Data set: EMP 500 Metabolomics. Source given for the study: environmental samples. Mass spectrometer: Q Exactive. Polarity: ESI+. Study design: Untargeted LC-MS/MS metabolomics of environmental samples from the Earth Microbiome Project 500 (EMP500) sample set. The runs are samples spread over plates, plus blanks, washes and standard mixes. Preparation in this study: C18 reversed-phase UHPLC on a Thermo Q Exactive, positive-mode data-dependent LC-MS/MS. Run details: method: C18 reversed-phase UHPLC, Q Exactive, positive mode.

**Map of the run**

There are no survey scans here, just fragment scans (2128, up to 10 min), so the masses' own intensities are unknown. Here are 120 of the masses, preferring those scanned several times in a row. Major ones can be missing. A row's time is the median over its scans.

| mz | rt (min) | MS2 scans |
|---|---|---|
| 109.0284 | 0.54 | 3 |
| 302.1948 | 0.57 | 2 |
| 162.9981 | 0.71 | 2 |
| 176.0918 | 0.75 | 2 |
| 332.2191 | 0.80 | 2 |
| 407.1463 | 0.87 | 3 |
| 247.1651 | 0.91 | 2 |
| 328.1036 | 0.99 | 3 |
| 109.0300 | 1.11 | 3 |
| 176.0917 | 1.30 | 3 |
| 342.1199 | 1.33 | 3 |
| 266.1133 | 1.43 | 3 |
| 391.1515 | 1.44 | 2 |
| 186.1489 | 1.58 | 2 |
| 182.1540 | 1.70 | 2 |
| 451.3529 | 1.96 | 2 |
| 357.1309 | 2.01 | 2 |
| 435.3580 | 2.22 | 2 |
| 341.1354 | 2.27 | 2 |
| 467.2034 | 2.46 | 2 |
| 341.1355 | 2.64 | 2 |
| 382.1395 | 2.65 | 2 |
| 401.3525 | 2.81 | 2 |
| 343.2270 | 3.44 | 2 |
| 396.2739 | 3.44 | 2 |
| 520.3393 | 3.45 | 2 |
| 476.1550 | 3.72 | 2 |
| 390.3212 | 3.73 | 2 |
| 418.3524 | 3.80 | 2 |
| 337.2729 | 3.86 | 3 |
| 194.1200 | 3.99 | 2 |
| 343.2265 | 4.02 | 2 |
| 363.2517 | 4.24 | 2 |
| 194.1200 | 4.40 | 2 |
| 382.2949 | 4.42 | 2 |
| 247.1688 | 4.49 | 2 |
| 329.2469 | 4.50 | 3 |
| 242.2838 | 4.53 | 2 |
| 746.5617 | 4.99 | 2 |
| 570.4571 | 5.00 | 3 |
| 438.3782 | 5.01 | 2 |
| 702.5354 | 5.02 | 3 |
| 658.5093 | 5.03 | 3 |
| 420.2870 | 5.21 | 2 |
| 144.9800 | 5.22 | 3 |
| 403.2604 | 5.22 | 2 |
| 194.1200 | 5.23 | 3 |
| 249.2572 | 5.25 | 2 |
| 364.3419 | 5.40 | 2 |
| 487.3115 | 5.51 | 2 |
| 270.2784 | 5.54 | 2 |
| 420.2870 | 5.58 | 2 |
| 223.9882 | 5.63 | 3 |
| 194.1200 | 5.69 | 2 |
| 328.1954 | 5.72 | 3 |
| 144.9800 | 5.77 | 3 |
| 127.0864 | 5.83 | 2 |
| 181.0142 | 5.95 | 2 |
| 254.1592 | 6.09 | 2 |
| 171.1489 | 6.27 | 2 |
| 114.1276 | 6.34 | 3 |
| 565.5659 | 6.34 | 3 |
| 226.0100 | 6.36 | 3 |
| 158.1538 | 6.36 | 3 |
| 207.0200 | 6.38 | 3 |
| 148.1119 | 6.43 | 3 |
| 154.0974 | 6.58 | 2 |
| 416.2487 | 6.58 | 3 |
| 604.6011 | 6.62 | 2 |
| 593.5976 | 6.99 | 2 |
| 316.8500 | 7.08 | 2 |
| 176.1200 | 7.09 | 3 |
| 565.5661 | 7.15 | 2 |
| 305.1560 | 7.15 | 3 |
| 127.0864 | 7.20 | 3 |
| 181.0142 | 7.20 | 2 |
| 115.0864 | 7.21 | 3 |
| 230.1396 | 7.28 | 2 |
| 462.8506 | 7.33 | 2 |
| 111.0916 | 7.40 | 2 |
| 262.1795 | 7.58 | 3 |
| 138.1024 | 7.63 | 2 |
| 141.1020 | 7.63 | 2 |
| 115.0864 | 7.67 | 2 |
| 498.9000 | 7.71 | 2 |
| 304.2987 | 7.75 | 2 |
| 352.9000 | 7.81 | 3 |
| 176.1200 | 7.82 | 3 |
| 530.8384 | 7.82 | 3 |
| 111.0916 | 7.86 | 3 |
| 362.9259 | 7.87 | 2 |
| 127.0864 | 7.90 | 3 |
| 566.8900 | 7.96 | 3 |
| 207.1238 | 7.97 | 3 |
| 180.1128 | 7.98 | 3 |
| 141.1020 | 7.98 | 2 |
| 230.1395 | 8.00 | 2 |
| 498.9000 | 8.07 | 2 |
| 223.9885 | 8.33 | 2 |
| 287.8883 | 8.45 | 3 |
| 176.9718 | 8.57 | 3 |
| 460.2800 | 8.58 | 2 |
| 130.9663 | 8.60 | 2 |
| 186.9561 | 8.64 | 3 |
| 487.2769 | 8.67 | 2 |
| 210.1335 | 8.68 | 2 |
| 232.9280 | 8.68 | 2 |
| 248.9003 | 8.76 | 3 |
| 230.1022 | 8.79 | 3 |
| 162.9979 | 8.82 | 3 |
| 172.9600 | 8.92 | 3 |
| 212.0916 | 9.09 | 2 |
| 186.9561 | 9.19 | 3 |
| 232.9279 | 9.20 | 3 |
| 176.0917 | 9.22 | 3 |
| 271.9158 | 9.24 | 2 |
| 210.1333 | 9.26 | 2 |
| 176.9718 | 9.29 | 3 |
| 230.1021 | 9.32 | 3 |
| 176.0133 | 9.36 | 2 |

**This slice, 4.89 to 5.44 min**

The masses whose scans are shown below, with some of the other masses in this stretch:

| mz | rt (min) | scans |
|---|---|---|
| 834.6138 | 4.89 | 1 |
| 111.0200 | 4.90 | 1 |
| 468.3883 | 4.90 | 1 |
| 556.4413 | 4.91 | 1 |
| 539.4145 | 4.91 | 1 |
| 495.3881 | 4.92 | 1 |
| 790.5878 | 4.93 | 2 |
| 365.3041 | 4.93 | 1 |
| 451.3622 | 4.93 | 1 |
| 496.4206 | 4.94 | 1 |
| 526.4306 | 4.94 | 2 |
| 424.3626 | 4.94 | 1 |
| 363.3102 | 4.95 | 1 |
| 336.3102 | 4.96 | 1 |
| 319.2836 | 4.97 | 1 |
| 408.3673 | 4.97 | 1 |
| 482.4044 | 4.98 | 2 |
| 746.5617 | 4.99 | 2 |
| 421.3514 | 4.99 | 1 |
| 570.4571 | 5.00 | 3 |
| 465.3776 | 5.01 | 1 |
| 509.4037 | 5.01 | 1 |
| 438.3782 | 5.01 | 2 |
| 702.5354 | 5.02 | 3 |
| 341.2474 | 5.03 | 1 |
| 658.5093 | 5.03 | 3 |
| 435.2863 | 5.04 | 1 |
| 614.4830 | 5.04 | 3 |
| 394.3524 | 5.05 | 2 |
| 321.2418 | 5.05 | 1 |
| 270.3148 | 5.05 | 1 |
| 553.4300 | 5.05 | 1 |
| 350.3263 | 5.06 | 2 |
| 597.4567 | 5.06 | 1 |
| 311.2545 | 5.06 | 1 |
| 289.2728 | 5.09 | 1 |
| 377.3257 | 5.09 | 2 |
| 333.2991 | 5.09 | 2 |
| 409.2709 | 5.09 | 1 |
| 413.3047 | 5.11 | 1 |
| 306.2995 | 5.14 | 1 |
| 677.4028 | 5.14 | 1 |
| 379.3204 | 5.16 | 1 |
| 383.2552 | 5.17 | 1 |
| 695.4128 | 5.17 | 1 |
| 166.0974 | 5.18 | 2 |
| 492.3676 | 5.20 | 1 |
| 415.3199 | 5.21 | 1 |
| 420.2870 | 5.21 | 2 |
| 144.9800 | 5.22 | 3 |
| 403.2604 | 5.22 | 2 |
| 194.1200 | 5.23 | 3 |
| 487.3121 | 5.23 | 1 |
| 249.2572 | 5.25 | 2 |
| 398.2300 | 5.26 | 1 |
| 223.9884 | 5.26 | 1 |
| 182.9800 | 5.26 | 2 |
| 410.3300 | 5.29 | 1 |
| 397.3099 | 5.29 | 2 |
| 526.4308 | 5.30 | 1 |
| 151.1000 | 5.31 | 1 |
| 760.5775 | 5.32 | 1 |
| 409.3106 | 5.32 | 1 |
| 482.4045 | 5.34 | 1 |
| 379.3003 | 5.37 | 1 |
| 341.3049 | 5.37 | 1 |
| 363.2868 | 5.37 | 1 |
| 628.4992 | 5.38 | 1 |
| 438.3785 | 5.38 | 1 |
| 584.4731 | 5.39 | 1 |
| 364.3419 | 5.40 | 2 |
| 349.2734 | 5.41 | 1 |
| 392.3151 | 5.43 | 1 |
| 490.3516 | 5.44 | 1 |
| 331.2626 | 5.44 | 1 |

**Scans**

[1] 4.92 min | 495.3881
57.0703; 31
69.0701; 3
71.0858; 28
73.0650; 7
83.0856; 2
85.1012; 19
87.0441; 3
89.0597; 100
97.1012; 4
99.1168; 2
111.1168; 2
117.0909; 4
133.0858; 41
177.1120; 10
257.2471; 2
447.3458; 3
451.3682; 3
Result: Tentatively Dodecylheptaglycol, CCCCCCCCCCCCOCCOCCOCCOCCOCCOCCOCCO or a related isomer (C26H54O8, [M+H]+). Class: Organooxygen compounds.
Peak assignments: 177.1120 = C8H17O4+; 133.0858 = C6H13O3+; 117.0909 = C6H13O2+; 97.1012 = C7H13+; 89.0597 = C4H9O2+; 85.1012 = C6H13+; 73.0650 = C4H9O+; 71.0858 = C5H11+; 57.0703 = C4H9+

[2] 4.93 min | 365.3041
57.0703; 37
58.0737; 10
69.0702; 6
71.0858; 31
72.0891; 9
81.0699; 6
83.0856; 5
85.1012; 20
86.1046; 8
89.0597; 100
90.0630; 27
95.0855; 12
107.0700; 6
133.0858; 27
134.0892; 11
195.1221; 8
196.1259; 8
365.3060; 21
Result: Tentative composition C23H41O3+.
Peak assignments: 365.3060 = C23H41O3+ precursor; 107.0700 = C4H11O3+; 95.0855 = C7H11+; 85.1012 = C6H13+; 83.0856 = C6H11+; 81.0699 = C6H9+; 71.0858 = C5H11+; 69.0702 = C5H9+; 57.0703 = C4H9+

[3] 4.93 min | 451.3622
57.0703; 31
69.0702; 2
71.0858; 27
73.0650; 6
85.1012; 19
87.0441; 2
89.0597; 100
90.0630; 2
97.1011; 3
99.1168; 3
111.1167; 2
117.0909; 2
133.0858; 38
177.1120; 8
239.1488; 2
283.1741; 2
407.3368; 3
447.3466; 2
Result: Tentatively Hexaethylene glycol monododecyl ether, CCCCCCCCCCCCOCCOCCOCCOCCOCCOCCO or a related isomer (C24H50O7, [M+H]+). Class: Organooxygen compounds.
Peak assignments: 85.1012 = C6H13+; 73.0650 = C4H9O+; 71.0858 = C5H11+; 57.0703 = C4H9+

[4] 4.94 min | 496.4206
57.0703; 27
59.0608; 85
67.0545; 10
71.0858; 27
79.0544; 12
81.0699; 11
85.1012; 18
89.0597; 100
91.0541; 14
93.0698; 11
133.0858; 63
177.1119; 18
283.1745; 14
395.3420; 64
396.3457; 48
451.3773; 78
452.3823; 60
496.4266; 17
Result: Tentative composition C26H58NO7+. This scan alone may not settle the call.
Peak assignments: 496.4266 = C26H58NO7+ precursor; 396.3457 = C24H46NO3+; 283.1745 = C12H27O7+; 93.0698 = C7H9+; 91.0541 = C7H7+; 85.1012 = C6H13+; 81.0699 = C6H9+; 79.0544 = C6H7+; 71.0858 = C5H11+; 67.0545 = C5H7+; 57.0703 = C4H9+

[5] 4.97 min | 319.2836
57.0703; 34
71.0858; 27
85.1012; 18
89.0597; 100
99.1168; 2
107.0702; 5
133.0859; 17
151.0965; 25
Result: Triethylene Glycol Monododecyl Ether, C18H38O4, [M+H]+, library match (level 2). SMILES CCCCCCCCCCCCOCCOCCOCCO Chain, branch and double-bond positions are not determined.
Peak assignments: 151.0965 = C6H15O4+; 107.0702 = C4H11O3+; 99.1168 = C7H15+; 85.1012 = C6H13+; 71.0858 = C5H11+; 57.0703 = C4H9+

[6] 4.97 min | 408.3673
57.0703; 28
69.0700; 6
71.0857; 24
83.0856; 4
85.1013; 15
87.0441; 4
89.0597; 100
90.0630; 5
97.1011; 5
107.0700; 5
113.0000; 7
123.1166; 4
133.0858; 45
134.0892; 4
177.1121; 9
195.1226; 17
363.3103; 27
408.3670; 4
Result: Ion C22H50NO5+, likely [M+NH4]+ of C22H46O5; structure open.
Peak assignments: 408.3670 = C22H50NO5+ precursor; 363.3103 = C20H43O5+ (loss of C2H7N); 195.1226 = C8H19O5+; 107.0700 = C4H11O3+; 97.1011 = C7H13+; 87.0441 = C4H7O2+; 85.1013 = C6H13+; 71.0857 = C5H11+; 69.0700 = C5H9+; 57.0703 = C4H9+
Structure candidates for C22H46O5 [M+NH4]+, most likely first: 2-[2-[2-(2-tetradecoxyethoxy)ethoxy]ethoxy]ethanol, CCCCCCCCCCCCCCOCCOCCOCCOCCO (53%); something else (47%)

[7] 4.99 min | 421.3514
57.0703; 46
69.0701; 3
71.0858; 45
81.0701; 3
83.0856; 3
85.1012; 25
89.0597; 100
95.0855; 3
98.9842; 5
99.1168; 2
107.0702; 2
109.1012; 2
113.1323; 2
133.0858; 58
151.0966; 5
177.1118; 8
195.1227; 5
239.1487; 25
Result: Ion C23H49O6+, likely [M+H]+ of C23H48O6; structure open.
Peak assignments: 239.1487 = C10H23O6+; 195.1227 = C8H19O5+; 151.0966 = C6H15O4+; 85.1012 = C6H13+; 71.0858 = C5H11+; 57.0703 = C4H9+
Structure candidates for C23H48O6 [M+H]+, most likely first: 2-[2-[2-[2-(2-tridecoxyethoxy)ethoxy]ethoxy]ethoxy]ethanol, CCCCCCCCCCCCCOCCOCCOCCOCCOCCO (48%); something else (52%)

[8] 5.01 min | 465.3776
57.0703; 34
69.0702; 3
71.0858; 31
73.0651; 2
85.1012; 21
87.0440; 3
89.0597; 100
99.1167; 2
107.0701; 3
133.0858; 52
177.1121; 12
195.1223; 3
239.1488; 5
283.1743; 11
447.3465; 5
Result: Ion C25H53O7+, likely [M+H]+ of C25H52O7; structure open.
Peak assignments: 283.1743 = C12H27O7+; 239.1488 = C10H23O6+; 85.1012 = C6H13+; 71.0858 = C5H11+; 57.0703 = C4H9+

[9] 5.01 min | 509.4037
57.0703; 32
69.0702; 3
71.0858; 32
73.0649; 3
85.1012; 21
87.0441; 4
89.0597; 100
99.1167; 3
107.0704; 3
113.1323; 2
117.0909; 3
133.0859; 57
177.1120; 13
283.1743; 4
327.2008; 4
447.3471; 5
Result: Ion C27H57O8+, likely [M+H]+ of C27H56O8; structure open.
Peak assignments: 327.2008 = C14H31O8+; 85.1012 = C6H13+; 71.0858 = C5H11+; 57.0703 = C4H9+

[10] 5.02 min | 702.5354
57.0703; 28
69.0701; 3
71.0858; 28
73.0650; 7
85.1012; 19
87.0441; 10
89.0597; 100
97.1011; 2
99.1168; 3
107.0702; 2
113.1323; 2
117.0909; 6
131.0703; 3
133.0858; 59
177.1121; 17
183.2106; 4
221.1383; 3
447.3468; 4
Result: Ion C35H76NO12+, likely [M+NH4]+ of C35H72O12; structure open.
Peak assignments: 177.1121 = C8H17O4+; 133.0858 = C6H13O3+; 117.0909 = C6H13O2+; 89.0597 = C4H9O2+; 87.0441 = C4H7O2+; 85.1012 = C6H13+; 73.0650 = C4H9O+; 71.0858 = C5H11+; 57.0703 = C4H9+

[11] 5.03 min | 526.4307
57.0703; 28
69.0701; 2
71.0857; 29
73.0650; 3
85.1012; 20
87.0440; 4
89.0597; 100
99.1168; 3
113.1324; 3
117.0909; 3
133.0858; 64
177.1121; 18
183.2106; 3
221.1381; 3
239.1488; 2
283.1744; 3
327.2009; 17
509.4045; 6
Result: Elutes with scan 9, and together they fit one molecule, C27H56O8, as [M+H]+ there and [M+NH4]+ here. Tentatively CCCCCCCCCCCCCOCCOCCOCCOCCOCCOCCOCCO or a related isomer (C27H56O8, [M+NH4]+).
Peak assignments: 509.4045 = C27H57O8+ (loss of NH3); 327.2009 = C14H31O8+; 85.1012 = C6H13+; 71.0857 = C5H11+; 57.0703 = C4H9+

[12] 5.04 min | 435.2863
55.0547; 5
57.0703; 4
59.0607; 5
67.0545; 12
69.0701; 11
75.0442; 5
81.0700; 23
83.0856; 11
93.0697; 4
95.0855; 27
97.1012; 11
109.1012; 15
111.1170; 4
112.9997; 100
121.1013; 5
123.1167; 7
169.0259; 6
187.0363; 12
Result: Composition C27H40NaO3+; not identified further. Another ion of the same compound would help confirm this.
Peak assignments: 187.0363 = C9H8NaO3+; 169.0259 = C9H6NaO2+; 123.1167 = C9H15+; 121.1013 = C9H13+; 111.1170 = C8H15+; 109.1012 = C8H13+; 97.1012 = C7H13+; 95.0855 = C7H11+; 83.0856 = C6H11+; 81.0700 = C6H9+; 75.0442 = C3H7O2+; 69.0701 = C5H9+; 67.0545 = C5H7+; 55.0547 = C4H7+

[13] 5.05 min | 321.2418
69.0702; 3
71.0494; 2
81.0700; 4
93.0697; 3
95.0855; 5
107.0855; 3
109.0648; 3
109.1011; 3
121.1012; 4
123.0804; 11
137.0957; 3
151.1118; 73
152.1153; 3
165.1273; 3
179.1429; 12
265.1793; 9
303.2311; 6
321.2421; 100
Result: Composition C20H33O3+; not identified further.
Peak assignments: 321.2421 = C20H33O3+ precursor; 303.2311 = C20H31O2+ (loss of H2O); 265.1793 = C16H25O3+ (loss of C4H8); 179.1429 = C12H19O+; 151.1118 = C10H15O+; 123.0804 = C8H11O+; 121.1012 = C9H13+; 109.0648 = C7H9O+; 107.0855 = C8H11+; 95.0855 = C7H11+; 93.0697 = C7H9+; 81.0700 = C6H9+

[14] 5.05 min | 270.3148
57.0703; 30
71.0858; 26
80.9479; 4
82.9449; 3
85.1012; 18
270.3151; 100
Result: Composition C18H40N+; not identified further.
Peak assignments: 270.3151 = C18H40N+ precursor; 85.1012 = C6H13+; 71.0858 = C5H11+; 57.0703 = C4H9+

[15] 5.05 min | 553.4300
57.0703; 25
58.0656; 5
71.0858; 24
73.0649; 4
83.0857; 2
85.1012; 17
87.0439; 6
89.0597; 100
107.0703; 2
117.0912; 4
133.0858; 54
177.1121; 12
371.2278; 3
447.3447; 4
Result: Ion C29H61O9+, likely [M+H]+ of C29H60O9; structure open. Class: Organooxygen compounds.
Peak assignments: 177.1121 = C8H17O4+; 133.0858 = C6H13O3+; 117.0912 = C6H13O2+; 89.0597 = C4H9O2+; 87.0439 = C4H7O2+; 85.1012 = C6H13+; 73.0649 = C4H9O+; 71.0858 = C5H11+; 57.0703 = C4H9+
Structure candidates for C29H60O9 [M+H]+, most likely first: CCCCCCCCCCCCCOCCOCCOCCOCCOCCOCCOCCOCCO (27%); CCCCCCC(C)CCCCCOCCOCCOCCOCCOCCOCCOCCOCCO (in silico) (3%); something else (70%)

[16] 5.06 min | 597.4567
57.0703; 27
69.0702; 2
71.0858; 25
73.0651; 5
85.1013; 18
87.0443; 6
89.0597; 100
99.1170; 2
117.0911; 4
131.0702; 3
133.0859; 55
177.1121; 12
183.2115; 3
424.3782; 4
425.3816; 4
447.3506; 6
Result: Ion C31H65O10+, likely [M+H]+ of C31H64O10; structure open.
Peak assignments: 177.1121 = C8H17O4+; 133.0859 = C6H13O3+; 117.0911 = C6H13O2+; 89.0597 = C4H9O2+; 87.0443 = C4H7O2+; 85.1013 = C6H13+; 73.0651 = C4H9O+; 71.0858 = C5H11+; 57.0703 = C4H9+
Structure candidates for C31H64O10 [M+H]+, most likely first: CCCCCCCCCCCCCOCCOCCOCCOCCOCCOCCOCCOCCOCCO (29%); CC(C)CCCCCCCCCCOCCOCCOCCOCCOCCOCCOCCOCCOCCO (6%); CCCCCCCCCCC(C)COCCOCCOCCOCCOCCOCCOCCOCCOCCO (3%); something else (62%)

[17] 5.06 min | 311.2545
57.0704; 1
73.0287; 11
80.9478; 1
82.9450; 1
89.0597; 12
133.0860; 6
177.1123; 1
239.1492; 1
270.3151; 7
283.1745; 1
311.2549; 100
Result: Ion C17H36NaO3+, likely [M+Na]+ of C17H36O3; structure open. Another ion of the same compound would help confirm this.
Peak assignments: 311.2549 = C17H36NaO3+ precursor; 73.0287 = C3H5O2+; 57.0704 = C4H9+

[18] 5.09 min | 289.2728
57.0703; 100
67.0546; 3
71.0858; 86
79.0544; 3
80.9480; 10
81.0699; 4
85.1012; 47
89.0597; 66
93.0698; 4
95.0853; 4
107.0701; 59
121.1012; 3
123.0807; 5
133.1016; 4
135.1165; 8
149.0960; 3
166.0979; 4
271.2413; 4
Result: Appears at about the same time as scan 17, and together they fit one molecule, C17H36O3, as [M+Na]+ there and [M+H]+ here. So this ion is probably C17H37O3+.
Peak assignments: 135.1165 = C10H15+; 107.0701 = C4H11O3+; 95.0853 = C7H11+; 93.0698 = C7H9+; 85.1012 = C6H13+; 81.0699 = C6H9+; 71.0858 = C5H11+; 57.0703 = C4H9+
Structure candidates for C17H36O3 [M+H]+, most likely first: 2-(2-tridecoxyethoxy)ethanol, CCCCCCCCCCCCCOCCOCCO (27%); something else (73%)

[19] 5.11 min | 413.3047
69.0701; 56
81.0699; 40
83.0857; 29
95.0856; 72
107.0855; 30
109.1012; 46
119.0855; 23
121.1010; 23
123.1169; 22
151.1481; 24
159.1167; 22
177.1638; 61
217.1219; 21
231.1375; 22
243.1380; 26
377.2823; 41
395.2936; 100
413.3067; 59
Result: Composition C27H41O3+; not identified further.
Peak assignments: 413.3067 = C27H41O3+ precursor; 395.2936 = C27H39O2+ (loss of H2O); 377.2823 = C27H37O+ (loss of 2 H2O); 243.1380 = C16H19O2+; 231.1375 = C15H19O2+; 217.1219 = C14H17O2+; 177.1638 = C13H21+; 159.1167 = C12H15+; 151.1481 = C11H19+; 123.1169 = C9H15+; 121.1010 = C9H13+; 119.0855 = C9H11+; 109.1012 = C8H13+; 107.0855 = C8H11+; 95.0856 = C7H11+; 83.0857 = C6H11+; 81.0699 = C6H9+; 69.0701 = C5H9+

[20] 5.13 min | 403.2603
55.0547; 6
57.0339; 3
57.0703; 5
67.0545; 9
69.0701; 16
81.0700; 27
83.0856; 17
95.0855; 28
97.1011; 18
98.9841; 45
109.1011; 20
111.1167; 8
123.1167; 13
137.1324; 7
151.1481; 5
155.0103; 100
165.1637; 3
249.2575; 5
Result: Small ions: 137.1324 C10H17+, 123.1167 C9H15+, 111.1167 C8H15+, 109.1011 C8H13+, 97.1011 C7H13+, 95.0855 C7H11+, 83.0856 C6H11+, 81.0700 C6H9+, 69.0701 C5H9+, 67.0545 C5H7+, 55.0547 C4H7+. Formula candidates: C21H40O5P+ 0.20.

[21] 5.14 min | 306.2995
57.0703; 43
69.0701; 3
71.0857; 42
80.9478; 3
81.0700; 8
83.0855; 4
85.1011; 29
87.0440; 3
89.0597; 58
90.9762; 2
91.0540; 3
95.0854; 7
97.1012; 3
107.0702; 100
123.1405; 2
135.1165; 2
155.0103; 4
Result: Appears at about the same time as scan 17, and the two masses fit one molecule, C17H36O3, as [M+Na]+ there and [M+NH4]+ here. So this ion is probably C17H40NO3+.
Peak assignments: 107.0702 = C4H11O3+; 95.0854 = C7H11+; 85.1011 = C6H13+; 81.0700 = C6H9+; 71.0857 = C5H11+; 57.0703 = C4H9+
Structure candidates for C17H36O3 [M+NH4]+, most likely first: 2-(2-tridecoxyethoxy)ethanol, CCCCCCCCCCCCCOCCOCCO (16%); something else (84%)

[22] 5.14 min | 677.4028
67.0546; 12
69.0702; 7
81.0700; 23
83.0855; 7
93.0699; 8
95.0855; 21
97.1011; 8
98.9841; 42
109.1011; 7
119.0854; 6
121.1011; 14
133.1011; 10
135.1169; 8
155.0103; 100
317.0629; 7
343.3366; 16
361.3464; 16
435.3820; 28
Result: Small ions: 135.1169 C10H15+, 133.1011 C10H13+, 121.1011 C9H13+, 119.0854 C9H11+, 109.1011 C8H13+, 97.1011 C7H13+, 95.0855 C7H11+, 93.0699 C7H9+, 83.0855 C6H11+, 81.0700 C6H9+, 69.0702 C5H9+, 67.0546 C5H7+. Formula candidates: C34H62O11P+ 0.10.

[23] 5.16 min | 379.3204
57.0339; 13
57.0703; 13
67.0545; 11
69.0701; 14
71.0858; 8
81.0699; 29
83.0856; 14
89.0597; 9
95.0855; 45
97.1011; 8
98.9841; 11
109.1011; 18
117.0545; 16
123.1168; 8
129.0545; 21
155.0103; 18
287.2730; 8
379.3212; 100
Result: Tentative composition C24H43O3+.
Peak assignments: 379.3212 = C24H43O3+ precursor; 287.2730 = C21H35+ (loss of C3H8O3); 129.0545 = C6H9O3+; 123.1168 = C9H15+; 117.0545 = C5H9O3+; 109.1011 = C8H13+; 97.1011 = C7H13+; 95.0855 = C7H11+; 83.0856 = C6H11+; 81.0699 = C6H9+; 71.0858 = C5H11+; 69.0701 = C5H9+; 67.0545 = C5H7+; 57.0703 = C4H9+; 57.0339 = C3H5O+

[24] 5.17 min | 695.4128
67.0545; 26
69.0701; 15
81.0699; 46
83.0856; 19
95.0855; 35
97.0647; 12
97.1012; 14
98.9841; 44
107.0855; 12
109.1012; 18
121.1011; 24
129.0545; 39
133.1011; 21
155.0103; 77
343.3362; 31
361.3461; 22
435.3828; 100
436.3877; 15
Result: Small ions: 133.1011 C10H13+, 129.0545 C6H9O3+, 121.1011 C9H13+, 109.1012 C8H13+, 107.0855 C8H11+, 97.1012 C7H13+, 97.0647 C6H9O+, 95.0855 C7H11+, 83.0856 C6H11+, 81.0699 C6H9+, 69.0701 C5H9+, 67.0545 C5H7+. Formula candidates: C39H60NaO9+ 0.11.

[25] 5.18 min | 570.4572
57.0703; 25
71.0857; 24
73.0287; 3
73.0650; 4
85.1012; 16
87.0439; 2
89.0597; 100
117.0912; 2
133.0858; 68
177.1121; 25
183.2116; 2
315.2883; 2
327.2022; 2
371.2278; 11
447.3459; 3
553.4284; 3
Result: Comes out with scan 15, and together they fit one molecule, C29H60O9, as [M+H]+ there and [M+NH4]+ here. Tentatively CCCCCCCCCCCCCOCCOCCOCCOCCOCCOCCOCCOCCO or a related isomer (C29H60O9, [M+NH4]+).
Peak assignments: 371.2278 = C16H35O9+; 177.1121 = C8H17O4+; 133.0858 = C6H13O3+; 89.0597 = C4H9O2+; 85.1012 = C6H13+; 71.0857 = C5H11+; 57.0703 = C4H9+

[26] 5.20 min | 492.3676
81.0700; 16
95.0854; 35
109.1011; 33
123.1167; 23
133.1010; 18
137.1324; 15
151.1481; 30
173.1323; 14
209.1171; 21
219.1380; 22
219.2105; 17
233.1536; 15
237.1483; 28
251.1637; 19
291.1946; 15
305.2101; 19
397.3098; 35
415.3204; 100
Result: Composition C29H50NO5+; not identified further.
Peak assignments: 415.3204 = C27H43O3+ (loss of C2H7NO2); 397.3098 = C27H41O2+; 305.2101 = C19H29O3+; 291.1946 = C18H27O3+; 251.1637 = C15H23O3+; 237.1483 = C14H21O3+; 233.1536 = C15H21O2+; 219.2105 = C16H27+; 219.1380 = C14H19O2+; 209.1171 = C12H17O3+; 173.1323 = C13H17+; 151.1481 = C11H19+; 137.1324 = C10H17+; 133.1010 = C10H13+; 123.1167 = C9H15+; 109.1011 = C8H13+; 95.0854 = C7H11+; 81.0700 = C6H9+

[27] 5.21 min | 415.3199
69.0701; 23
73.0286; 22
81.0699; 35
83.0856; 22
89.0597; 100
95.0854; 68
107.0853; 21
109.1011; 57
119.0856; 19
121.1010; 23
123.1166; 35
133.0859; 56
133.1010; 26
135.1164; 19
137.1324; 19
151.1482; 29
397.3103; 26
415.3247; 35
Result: Composition C27H43O3+; not identified further. Class: Steroids and steroid derivatives.
Peak assignments: 415.3247 = C27H43O3+ precursor; 397.3103 = C27H41O2+ (loss of H2O); 151.1482 = C11H19+; 137.1324 = C10H17+; 135.1164 = C10H15+; 133.1010 = C10H13+; 123.1166 = C9H15+; 121.1010 = C9H13+; 119.0856 = C9H11+; 109.1011 = C8H13+; 107.0853 = C8H11+; 95.0854 = C7H11+; 83.0856 = C6H11+; 81.0699 = C6H9+; 73.0286 = C3H5O2+; 69.0701 = C5H9+

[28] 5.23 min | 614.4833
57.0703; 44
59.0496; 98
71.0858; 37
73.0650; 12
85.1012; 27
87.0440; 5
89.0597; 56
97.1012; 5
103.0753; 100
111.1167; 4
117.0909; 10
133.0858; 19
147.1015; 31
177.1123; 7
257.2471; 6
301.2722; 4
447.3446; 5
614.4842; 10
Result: Elutes with scan 16, and together they fit one molecule, C31H64O10, as [M+H]+ there and [M+NH4]+ here. Tentatively CCCCCCCCCCCCOCCOCCOCCOCCOCCOCCOCCOCCOCCOC or a related isomer (C31H64O10, [M+NH4]+).
Peak assignments: 614.4842 = C31H68NO10+ precursor; 301.2722 = C18H37O3+; 257.2471 = C16H33O2+; 177.1123 = C8H17O4+; 147.1015 = C7H15O3+; 133.0858 = C6H13O3+; 117.0909 = C6H13O2+; 111.1167 = C8H15+; 103.0753 = C5H11O2+; 97.1012 = C7H13+; 89.0597 = C4H9O2+; 87.0440 = C4H7O2+; 85.1012 = C6H13+; 73.0650 = C4H9O+; 71.0858 = C5H11+; 59.0496 = C3H7O+; 57.0703 = C4H9+

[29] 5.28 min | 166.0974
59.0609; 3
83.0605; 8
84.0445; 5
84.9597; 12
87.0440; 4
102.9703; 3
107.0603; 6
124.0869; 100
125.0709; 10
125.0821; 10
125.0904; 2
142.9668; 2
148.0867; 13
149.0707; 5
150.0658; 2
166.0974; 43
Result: Composition C8H12N3O+; not identified further.
Peak assignments: 166.0974 = C8H12N3O+ precursor; 149.0707 = C8H9N2O+ (loss of NH3); 148.0867 = C8H10N3+ (loss of H2O); 125.0709 = C6H9N2O+ (loss of C2H3N); 124.0869 = C6H10N3+ (loss of C2H2O); 107.0603 = C6H7N2+ (loss of C2H5NO); 84.0445 = C4H6NO+ (loss of C4H6N2); 83.0605 = C4H7N2+ (loss of C4H5NO)

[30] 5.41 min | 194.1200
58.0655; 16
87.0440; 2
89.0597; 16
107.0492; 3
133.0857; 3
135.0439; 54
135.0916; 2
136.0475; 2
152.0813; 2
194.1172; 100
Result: Ion C11H16NO2+, likely [M+H]+ of C11H15NO2; structure open.
Peak assignments: 194.1172 = C11H16NO2+ precursor; 135.0439 = C8H7O2+ (loss of C3H9N); 107.0492 = C7H7O+ (loss of C4H9NO); 87.0440 = C4H7O2+; 58.0655 = C3H8N+
Structure candidates for C11H15NO2 [M+H]+, most likely first: Butyl 4-aminobenzoate, CCCCOC(=O)c1ccc(N)cc1 (20%); pentyl pyridine-4-carboxylate, CCCCCOC(=O)c1ccncc1 (4%); something else (76%)

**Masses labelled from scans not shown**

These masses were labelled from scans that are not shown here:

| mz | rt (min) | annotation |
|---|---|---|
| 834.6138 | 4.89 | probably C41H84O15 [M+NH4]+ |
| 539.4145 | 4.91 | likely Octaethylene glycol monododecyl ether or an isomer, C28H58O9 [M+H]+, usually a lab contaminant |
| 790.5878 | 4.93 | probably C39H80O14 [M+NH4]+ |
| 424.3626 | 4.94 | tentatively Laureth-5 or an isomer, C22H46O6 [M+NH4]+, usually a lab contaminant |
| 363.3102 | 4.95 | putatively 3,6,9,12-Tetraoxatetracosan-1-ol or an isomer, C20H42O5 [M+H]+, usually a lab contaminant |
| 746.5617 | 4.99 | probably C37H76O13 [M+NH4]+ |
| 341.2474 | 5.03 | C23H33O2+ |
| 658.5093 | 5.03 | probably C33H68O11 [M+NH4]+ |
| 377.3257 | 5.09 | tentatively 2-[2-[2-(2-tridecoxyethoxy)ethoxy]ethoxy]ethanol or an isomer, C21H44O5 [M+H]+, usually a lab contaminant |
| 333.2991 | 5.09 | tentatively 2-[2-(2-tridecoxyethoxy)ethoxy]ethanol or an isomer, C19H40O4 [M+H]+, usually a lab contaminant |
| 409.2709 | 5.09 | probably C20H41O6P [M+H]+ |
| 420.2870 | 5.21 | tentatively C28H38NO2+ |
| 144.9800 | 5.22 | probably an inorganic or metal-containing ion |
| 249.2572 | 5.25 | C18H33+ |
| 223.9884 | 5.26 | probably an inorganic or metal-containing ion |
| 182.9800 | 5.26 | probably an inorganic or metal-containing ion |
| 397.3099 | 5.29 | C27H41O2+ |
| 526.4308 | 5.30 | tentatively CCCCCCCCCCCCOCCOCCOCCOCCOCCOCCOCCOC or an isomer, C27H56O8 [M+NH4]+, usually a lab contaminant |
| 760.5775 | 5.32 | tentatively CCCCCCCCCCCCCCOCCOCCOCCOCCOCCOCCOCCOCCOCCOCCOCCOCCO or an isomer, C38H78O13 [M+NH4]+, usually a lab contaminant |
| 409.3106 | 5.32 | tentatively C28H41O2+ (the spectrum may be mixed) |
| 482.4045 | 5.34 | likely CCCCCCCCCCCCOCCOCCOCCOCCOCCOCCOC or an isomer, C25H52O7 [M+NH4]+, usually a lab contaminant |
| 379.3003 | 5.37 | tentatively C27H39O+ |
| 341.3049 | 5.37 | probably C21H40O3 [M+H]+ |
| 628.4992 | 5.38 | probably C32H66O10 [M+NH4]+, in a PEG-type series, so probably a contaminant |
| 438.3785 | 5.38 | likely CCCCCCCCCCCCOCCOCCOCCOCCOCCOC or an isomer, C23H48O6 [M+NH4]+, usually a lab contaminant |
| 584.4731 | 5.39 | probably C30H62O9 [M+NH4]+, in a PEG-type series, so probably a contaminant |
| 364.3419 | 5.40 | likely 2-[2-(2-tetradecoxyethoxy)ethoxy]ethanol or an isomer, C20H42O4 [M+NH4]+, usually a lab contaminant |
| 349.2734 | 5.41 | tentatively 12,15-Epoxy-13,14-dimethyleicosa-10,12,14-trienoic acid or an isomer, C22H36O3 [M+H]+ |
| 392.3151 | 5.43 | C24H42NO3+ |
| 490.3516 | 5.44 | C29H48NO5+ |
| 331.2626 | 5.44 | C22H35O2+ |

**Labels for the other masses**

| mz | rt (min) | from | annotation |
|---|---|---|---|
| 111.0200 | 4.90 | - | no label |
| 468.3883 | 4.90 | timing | probably [M+NH4]+ of the molecule that gives 451.3622 (tentatively Hexaethylene glycol monododecyl ether or an isomer), usually a lab contaminant |
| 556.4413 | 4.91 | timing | probably [M+NH4]+ of the molecule that gives 539.4145 (likely Octaethylene glycol monododecyl ether or an isomer), usually a lab contaminant |
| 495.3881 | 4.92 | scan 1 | tentatively Dodecylheptaglycol or an isomer, C26H54O8 [M+H]+, usually a lab contaminant |
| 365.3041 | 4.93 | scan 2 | tentatively C23H41O3+ |
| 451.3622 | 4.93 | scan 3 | tentatively Hexaethylene glycol monododecyl ether or an isomer, C24H50O7 [M+H]+, usually a lab contaminant |
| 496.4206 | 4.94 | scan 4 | tentatively C26H58NO7+ |
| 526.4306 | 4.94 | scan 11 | tentatively CCCCCCCCCCCCCOCCOCCOCCOCCOCCOCCOCCO or an isomer, C27H56O8 [M+NH4]+, usually a lab contaminant |
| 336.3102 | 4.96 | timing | probably [M+NH4]+ of the molecule that gives 319.2836 (putatively Triethylene Glycol Monododecyl Ether or an isomer), usually a lab contaminant |
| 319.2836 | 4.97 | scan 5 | putatively Triethylene Glycol Monododecyl Ether or an isomer, C18H38O4 [M+H]+, usually a lab contaminant |
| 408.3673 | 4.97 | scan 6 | probably C22H46O5 [M+NH4]+ |
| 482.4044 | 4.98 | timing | probably [M+NH4]+ of the molecule that gives 465.3776 (C25H52O7), in a PEG-type series, so probably a contaminant |
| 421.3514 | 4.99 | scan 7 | probably C23H48O6 [M+H]+, in a PEG-type series, so probably a contaminant |
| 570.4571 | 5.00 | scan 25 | tentatively CCCCCCCCCCCCCOCCOCCOCCOCCOCCOCCOCCOCCO or an isomer, C29H60O9 [M+NH4]+, usually a lab contaminant |
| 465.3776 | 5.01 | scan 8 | probably C25H52O7 [M+H]+, in a PEG-type series, so probably a contaminant |
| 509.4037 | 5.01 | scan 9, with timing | probably [M+H]+ of the molecule that gives 526.4306 (tentatively CCCCCCCCCCCCCOCCOCCOCCOCCOCCOCCOCCO or an isomer), usually a lab contaminant |
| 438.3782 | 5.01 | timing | probably [M+NH4]+ of the molecule that gives 421.3514 (C23H48O6), in a PEG-type series, so probably a contaminant |
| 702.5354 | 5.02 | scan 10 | probably C35H72O12 [M+NH4]+ |
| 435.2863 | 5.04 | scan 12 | probably C27H40NaO3+ |
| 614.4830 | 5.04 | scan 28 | tentatively CCCCCCCCCCCCOCCOCCOCCOCCOCCOCCOCCOCCOCCOC or an isomer, C31H64O10 [M+NH4]+, usually a lab contaminant |
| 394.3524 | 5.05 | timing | probably [M+NH4]+ of the molecule that gives 377.3257 (C21H44O5), usually a lab contaminant |
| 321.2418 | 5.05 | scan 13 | C20H33O3+ |
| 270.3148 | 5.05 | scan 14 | C18H40N+ |
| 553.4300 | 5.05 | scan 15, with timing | probably [M+H]+ of the molecule that gives 570.4571 (tentatively CCCCCCCCCCCCCOCCOCCOCCOCCOCCOCCOCCOCCO or an isomer), usually a lab contaminant |
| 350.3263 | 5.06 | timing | probably [M+NH4]+ of the molecule that gives 333.2991 (tentatively 2-[2-(2-tridecoxyethoxy)ethoxy]ethanol or an isomer), usually a lab contaminant |
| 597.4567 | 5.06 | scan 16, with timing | probably [M+H]+ of the molecule that gives 614.4830 (tentatively CCCCCCCCCCCCOCCOCCOCCOCCOCCOCCOCCOCCOCCOC or an isomer), usually a lab contaminant |
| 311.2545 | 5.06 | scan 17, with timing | probably [M+Na]+ of the molecule that gives 289.2728 (C17H36O3), in a PEG-type series, so probably a contaminant |
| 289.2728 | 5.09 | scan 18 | probably C17H36O3 [M+H]+, in a PEG-type series, so probably a contaminant |
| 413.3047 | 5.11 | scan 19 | C27H41O3+ |
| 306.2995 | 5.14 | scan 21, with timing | probably [M+NH4]+ of the molecule that gives 289.2728 (C17H36O3), in a PEG-type series, so probably a contaminant |
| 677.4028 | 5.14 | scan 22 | no label |
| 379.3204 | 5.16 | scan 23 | tentatively C24H43O3+ |
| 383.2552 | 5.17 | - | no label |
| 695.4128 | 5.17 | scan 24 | no label |
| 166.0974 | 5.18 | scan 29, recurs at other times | C8H12N3O+ (perhaps background, or a peak's tail) |
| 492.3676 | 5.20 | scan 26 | C29H50NO5+ |
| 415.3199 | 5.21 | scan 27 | C27H43O3+ |
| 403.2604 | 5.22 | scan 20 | no label |
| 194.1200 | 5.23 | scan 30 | probably C11H15NO2 [M+H]+ |
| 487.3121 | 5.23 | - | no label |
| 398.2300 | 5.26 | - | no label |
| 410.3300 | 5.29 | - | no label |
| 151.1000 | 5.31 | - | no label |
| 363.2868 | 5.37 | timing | probably [M+Na]+ of the molecule that gives 341.3049 (C21H40O3) |

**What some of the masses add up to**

- At 4.91 min, 2 masses probably come from one molecule, likely Octaethylene glycol monododecyl ether or an isomer (C28H58O9), usually a lab contaminant: 539.4145 [M+H]+ and 556.4413 [M+NH4]+.
- At 4.93 min, 2 masses probably come from one molecule, tentatively Hexaethylene glycol monododecyl ether or an isomer (C24H50O7), usually a lab contaminant: 451.3622 [M+H]+ and 468.3883 [M+NH4]+.
- At 4.94 min, 2 masses probably come from one molecule, tentatively CCCCCCCCCCCCCOCCOCCOCCOCCOCCOCCOCCO or an isomer (C27H56O8), usually a lab contaminant: 526.4306 [M+NH4]+ and 509.4037 [M+H]+.
- At 4.97 min, 2 masses probably come from one molecule, putatively Triethylene Glycol Monododecyl Ether or an isomer (C18H38O4), usually a lab contaminant: 319.2836 [M+H]+ and 336.3102 [M+NH4]+.
- At 4.99 min, 2 masses probably come from one molecule, C23H48O6, in a PEG-type series, so probably a contaminant: 421.3514 [M+H]+ and 438.3782 [M+NH4]+.
- At 5.00 min, 2 masses probably come from one molecule, tentatively CCCCCCCCCCCCCOCCOCCOCCOCCOCCOCCOCCOCCO or an isomer (C29H60O9), usually a lab contaminant: 570.4571 [M+NH4]+ and 553.4300 [M+H]+.
- At 5.01 min, 2 masses probably come from one molecule, C25H52O7, in a PEG-type series, so probably a contaminant: 465.3776 [M+H]+ and 482.4044 [M+NH4]+.
- At 5.04 min, 2 masses probably come from one molecule, tentatively CCCCCCCCCCCCOCCOCCOCCOCCOCCOCCOCCOCCOCCOC or an isomer (C31H64O10), usually a lab contaminant: 614.4830 [M+NH4]+ and 597.4567 [M+H]+.
- At 5.09 min, 3 masses probably come from one molecule, C17H36O3, in a PEG-type series, so probably a contaminant: 289.2728 [M+H]+, 311.2545 [M+Na]+ and 306.2995 [M+NH4]+.
- At 5.09 min, 2 masses probably come from one molecule, tentatively 2-[2-[2-(2-tridecoxyethoxy)ethoxy]ethoxy]ethanol or an isomer (C21H44O5), usually a lab contaminant: 377.3257 [M+H]+ and 394.3524 [M+NH4]+.
- At 5.09 min, 2 masses probably come from one molecule, tentatively 2-[2-(2-tridecoxyethoxy)ethoxy]ethanol or an isomer (C19H40O4), usually a lab contaminant: 333.2991 [M+H]+ and 350.3263 [M+NH4]+.
- At 5.37 min, 2 masses probably come from one molecule, C21H40O3: 341.3049 [M+H]+ and 363.2868 [M+Na]+.